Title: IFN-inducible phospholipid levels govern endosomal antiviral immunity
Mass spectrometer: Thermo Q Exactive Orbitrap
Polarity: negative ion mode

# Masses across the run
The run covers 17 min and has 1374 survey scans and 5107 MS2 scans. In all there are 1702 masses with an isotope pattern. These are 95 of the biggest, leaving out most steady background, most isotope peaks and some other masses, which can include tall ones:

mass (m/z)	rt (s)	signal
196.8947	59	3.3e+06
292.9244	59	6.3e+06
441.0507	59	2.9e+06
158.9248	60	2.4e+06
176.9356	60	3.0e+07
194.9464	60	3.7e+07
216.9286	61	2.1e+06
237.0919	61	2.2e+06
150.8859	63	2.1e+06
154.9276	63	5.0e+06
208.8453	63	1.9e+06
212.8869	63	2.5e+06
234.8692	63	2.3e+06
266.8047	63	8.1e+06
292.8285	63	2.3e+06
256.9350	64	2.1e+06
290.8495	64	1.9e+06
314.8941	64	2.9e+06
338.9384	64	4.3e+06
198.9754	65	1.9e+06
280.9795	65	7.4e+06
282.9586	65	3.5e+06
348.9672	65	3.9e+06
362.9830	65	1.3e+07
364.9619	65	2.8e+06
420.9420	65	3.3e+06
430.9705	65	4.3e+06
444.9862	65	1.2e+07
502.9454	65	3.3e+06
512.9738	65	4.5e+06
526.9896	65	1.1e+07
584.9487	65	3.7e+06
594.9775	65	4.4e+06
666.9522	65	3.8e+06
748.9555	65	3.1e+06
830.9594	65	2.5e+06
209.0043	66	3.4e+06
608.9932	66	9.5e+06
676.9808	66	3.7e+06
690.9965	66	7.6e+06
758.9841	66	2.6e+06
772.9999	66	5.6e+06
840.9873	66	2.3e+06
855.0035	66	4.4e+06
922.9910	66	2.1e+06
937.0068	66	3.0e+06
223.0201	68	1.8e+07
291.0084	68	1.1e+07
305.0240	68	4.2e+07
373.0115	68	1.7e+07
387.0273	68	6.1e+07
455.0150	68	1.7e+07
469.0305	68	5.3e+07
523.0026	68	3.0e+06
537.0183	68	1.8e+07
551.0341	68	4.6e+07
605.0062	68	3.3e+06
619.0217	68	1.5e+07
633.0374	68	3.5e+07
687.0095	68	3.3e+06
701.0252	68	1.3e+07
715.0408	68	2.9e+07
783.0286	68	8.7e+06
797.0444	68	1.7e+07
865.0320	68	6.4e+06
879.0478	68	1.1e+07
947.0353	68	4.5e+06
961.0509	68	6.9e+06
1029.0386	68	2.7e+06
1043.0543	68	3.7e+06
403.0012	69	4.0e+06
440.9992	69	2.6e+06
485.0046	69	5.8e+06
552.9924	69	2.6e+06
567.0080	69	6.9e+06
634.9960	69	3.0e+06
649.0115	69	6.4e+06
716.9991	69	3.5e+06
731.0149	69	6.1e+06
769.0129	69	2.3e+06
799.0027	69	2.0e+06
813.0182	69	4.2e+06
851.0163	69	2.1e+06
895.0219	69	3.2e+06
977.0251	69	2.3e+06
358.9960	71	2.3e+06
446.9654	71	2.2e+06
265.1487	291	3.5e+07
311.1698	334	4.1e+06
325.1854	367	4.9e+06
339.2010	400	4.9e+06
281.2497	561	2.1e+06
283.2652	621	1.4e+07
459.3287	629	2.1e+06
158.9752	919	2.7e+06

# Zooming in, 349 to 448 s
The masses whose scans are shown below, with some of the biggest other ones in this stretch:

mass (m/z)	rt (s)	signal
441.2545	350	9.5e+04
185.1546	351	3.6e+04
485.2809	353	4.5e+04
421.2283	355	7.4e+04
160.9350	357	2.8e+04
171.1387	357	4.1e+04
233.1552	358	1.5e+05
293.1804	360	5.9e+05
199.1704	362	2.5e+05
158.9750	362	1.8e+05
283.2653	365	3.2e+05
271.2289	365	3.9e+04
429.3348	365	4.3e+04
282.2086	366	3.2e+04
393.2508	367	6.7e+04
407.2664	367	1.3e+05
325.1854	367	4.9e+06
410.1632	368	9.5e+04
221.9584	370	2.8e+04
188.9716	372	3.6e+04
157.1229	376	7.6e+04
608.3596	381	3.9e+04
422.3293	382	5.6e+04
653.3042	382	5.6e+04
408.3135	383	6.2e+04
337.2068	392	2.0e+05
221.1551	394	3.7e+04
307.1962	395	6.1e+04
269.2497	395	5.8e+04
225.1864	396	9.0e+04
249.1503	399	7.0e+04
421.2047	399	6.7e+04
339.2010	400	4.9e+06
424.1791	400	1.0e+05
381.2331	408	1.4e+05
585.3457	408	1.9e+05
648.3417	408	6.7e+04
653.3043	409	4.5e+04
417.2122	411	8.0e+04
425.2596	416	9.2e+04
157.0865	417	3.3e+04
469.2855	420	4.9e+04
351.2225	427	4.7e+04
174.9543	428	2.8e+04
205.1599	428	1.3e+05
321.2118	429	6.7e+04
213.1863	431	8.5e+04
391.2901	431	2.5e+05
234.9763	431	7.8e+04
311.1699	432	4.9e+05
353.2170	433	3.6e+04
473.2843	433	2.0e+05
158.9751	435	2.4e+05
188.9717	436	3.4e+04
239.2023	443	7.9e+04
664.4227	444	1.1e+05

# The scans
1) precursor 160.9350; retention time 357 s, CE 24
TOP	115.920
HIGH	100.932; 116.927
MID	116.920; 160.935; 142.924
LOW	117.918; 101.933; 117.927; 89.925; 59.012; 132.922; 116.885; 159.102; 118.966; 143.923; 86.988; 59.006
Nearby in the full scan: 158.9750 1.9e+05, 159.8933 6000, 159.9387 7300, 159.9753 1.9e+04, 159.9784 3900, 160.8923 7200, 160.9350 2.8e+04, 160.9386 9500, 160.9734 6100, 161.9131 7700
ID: Likely inorganic or metal-containing ion. The spectrum may be mixed.

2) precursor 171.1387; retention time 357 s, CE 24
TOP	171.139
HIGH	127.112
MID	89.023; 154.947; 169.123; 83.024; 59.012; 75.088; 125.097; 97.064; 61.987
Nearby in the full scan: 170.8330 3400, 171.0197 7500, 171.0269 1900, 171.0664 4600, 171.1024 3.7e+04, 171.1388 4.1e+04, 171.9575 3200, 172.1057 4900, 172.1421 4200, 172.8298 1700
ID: The ion is C10H19O2-. The spectrum may be mixed.

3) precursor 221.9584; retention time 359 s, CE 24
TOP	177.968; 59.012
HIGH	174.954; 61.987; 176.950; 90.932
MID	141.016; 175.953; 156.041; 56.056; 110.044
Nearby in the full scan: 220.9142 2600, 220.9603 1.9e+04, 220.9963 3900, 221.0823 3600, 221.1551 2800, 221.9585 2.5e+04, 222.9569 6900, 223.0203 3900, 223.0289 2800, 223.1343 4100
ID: Likely inorganic or metal-containing ion.

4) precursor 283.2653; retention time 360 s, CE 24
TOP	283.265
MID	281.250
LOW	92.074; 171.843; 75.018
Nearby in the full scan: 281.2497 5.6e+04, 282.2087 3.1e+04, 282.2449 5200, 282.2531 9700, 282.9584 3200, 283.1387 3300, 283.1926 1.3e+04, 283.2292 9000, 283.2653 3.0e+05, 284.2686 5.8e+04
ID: Ion C18H35O2-, likely [M-H]- of C18H36O2; structure open.

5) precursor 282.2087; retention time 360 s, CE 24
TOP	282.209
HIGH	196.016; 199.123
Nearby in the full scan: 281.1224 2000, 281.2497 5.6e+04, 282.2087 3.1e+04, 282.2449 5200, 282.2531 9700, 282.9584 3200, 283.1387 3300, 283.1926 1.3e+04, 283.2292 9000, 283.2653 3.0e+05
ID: Ion formula probably C16H28NO3-. A better scan would help confirm this.

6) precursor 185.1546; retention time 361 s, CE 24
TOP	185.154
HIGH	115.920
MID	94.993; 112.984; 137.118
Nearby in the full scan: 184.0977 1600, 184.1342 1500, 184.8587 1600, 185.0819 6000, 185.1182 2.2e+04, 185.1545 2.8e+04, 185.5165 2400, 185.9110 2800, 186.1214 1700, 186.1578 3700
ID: Ion formula probably C11H21O2-. A better scan would help confirm this. The spectrum may be mixed.

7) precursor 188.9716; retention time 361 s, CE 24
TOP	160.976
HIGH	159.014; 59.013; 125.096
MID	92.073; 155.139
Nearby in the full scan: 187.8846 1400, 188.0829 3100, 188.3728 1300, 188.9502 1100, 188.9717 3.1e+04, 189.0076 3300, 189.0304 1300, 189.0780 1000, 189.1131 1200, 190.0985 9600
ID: Losses from the precursor: CO to 160.976. No formula scored well. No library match.

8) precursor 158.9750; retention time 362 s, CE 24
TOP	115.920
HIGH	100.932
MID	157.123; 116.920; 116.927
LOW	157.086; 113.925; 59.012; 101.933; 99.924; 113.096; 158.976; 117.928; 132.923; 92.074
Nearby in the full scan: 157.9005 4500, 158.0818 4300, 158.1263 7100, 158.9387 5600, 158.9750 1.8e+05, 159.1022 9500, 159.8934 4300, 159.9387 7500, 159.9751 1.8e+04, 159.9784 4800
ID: Likely inorganic or metal-containing ion.

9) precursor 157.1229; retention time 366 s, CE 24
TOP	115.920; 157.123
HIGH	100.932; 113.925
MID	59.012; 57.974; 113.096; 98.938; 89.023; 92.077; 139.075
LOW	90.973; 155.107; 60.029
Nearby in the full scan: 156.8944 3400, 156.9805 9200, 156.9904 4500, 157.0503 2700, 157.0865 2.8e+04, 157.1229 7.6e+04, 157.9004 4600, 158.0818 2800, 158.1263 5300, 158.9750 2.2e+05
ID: Ion formula probably C9H17O2-. Much of the strong signal is not assigned to this ion.

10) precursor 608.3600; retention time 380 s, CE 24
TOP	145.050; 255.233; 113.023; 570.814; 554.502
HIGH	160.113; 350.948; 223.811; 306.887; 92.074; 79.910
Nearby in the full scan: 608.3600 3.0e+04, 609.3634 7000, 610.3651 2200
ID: A weak lead: PC 21:1;O2, C29H56NO10P, [M-H]-. Much of the strong signal is not assigned to this ion.

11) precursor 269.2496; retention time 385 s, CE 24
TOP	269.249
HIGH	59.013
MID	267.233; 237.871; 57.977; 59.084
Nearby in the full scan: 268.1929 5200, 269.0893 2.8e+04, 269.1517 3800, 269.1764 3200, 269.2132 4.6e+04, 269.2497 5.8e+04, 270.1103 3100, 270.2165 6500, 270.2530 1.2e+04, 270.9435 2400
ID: Ion C17H33O2-, likely [M-H]- of C17H34O2; structure open.
Possible structures for C17H34O2 [M-H]- (probability):
- 17-hydroxyheptadecanal, O=CCCCCCCCCCCCCCCCCO, p=0.09
- heptadec-8-ene-1,2-diol, CCCCCCCCC=CCCCCCC(O)CO, p=0.05
- not listed, p=0.86
Annotated peaks:
- m/z 59.013 C2H3O2-
- m/z 269.249 C17H33O2- (precursor)

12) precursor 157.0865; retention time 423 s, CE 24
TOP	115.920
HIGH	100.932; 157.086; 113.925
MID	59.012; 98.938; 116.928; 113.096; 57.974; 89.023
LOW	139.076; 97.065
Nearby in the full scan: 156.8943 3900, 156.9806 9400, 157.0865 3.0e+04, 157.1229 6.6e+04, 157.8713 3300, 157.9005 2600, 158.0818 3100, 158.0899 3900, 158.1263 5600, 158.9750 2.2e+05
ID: No formula scored well. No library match. The spectrum may be mixed.

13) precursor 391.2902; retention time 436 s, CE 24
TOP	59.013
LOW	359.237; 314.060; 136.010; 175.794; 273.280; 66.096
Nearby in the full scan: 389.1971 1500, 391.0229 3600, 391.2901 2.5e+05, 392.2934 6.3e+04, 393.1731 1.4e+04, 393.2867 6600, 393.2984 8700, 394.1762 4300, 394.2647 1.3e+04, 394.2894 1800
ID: Candidate ion formulas, none certain: C21H43O4S-, score 0.23. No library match.

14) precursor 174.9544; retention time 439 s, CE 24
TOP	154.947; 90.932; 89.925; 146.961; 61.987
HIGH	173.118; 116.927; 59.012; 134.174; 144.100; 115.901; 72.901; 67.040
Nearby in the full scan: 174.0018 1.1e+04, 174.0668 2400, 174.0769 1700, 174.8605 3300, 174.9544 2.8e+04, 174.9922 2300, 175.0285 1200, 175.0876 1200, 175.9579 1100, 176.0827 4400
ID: Likely inorganic or metal-containing ion.

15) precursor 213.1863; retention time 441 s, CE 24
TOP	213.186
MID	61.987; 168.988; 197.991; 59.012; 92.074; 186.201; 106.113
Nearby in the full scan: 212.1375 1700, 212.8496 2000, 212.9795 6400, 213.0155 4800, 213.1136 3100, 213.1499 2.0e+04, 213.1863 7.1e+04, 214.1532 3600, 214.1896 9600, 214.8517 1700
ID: Ion formula probably C13H25O2-.

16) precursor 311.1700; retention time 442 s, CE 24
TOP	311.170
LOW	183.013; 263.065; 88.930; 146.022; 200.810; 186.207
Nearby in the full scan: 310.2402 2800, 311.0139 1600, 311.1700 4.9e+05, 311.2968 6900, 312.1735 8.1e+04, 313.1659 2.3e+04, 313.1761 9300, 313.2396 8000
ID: Ion formula probably C17H27O3S-. A better scan would help confirm this.

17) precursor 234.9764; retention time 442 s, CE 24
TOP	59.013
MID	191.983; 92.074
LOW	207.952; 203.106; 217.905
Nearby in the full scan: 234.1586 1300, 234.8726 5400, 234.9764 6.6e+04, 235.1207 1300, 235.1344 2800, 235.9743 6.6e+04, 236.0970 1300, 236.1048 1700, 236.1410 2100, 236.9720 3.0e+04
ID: Candidate ion formulas, none certain: C6H4ClN2O6-, score 0.41. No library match.

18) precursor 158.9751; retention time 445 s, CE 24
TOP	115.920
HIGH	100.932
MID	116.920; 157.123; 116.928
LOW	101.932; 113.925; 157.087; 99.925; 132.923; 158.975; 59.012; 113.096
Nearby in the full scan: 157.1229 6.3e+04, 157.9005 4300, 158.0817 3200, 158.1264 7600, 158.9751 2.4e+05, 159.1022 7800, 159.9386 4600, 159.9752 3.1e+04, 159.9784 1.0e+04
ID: Likely inorganic or metal-containing ion.

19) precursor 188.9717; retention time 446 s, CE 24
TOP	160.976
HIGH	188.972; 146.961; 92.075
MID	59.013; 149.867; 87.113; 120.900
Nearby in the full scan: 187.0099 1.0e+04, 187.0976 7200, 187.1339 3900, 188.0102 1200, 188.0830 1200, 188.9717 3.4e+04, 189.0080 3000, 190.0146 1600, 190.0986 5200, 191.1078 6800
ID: Losses from the precursor: CO to 160.976, C2H2O to 146.961. No formula scored well. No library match.

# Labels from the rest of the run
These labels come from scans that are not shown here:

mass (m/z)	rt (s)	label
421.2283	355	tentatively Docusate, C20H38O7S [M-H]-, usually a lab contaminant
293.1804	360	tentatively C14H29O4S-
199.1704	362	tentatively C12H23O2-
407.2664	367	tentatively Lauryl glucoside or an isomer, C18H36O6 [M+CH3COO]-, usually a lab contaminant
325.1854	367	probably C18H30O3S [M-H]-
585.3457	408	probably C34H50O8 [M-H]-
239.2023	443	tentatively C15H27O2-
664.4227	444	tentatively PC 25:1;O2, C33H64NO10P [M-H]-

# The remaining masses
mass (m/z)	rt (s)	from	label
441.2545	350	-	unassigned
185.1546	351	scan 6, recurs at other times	tentatively C11H21O2- (the spectrum may be mixed) (perhaps background, or a peak's tail)
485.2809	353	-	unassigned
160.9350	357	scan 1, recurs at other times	probably an inorganic or metal-containing ion (perhaps background, or a peak's tail)
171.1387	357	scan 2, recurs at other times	probably C10H19O2- (the spectrum may be mixed) (perhaps background, or a peak's tail)
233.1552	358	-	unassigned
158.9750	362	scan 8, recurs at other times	probably an inorganic or metal-containing ion (perhaps background, or a peak's tail)
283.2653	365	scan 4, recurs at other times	probably C18H36O2 [M-H]- (perhaps background, or a peak's tail)
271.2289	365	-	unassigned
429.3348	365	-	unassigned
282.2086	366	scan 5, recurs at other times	tentatively C16H28NO3- (perhaps background, or a peak's tail)
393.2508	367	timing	probably [M+HCOO]- of the molecule that gives 407.2664 (tentatively Lauryl glucoside or an isomer), usually a lab contaminant
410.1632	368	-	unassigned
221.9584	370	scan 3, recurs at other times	probably an inorganic or metal-containing ion (perhaps background, or a peak's tail)
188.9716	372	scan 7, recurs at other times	unassigned (perhaps background, or a peak's tail)
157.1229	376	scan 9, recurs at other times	tentatively C9H17O2- (the spectrum may be mixed) (perhaps background, or a peak's tail)
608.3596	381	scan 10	tentatively PC 21:1;O2, C29H56NO10P [M-H]- (the spectrum may be mixed)
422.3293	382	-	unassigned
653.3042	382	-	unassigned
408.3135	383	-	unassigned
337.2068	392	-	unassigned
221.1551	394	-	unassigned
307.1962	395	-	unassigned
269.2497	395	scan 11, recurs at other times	probably C17H34O2 [M-H]- (perhaps background, or a peak's tail)
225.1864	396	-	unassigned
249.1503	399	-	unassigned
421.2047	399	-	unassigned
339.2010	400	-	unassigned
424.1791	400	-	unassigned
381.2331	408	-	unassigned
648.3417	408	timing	probably [M+NO3]- of the molecule that gives 585.3457 (C34H50O8)
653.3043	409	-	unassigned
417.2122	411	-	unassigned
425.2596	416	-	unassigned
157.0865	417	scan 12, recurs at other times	unassigned (perhaps background, or a peak's tail)
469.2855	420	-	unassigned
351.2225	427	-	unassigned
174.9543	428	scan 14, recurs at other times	probably an inorganic or metal-containing ion (perhaps background, or a peak's tail)
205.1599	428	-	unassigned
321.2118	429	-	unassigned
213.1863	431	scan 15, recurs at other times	tentatively C13H25O2- (perhaps background, or a peak's tail)
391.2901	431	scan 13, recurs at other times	unassigned (perhaps background, or a peak's tail)
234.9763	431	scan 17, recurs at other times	unassigned (perhaps background, or a peak's tail)
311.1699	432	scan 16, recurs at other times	tentatively C17H27O3S- (perhaps background, or a peak's tail)
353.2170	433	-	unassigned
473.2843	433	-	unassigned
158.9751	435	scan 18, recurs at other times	probably an inorganic or metal-containing ion (perhaps background, or a peak's tail)
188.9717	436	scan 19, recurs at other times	unassigned (perhaps background, or a peak's tail)

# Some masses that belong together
- At 367 s, 2 masses probably come from one molecule, tentatively Lauryl glucoside or an isomer (C18H36O6), usually a lab contaminant: 407.2664 [M+CH3COO]- and 393.2508 [M+HCOO]-.
- At 408 s, 2 masses probably come from one molecule, C34H50O8: 585.3457 [M-H]- and 648.3417 [M+NO3]-.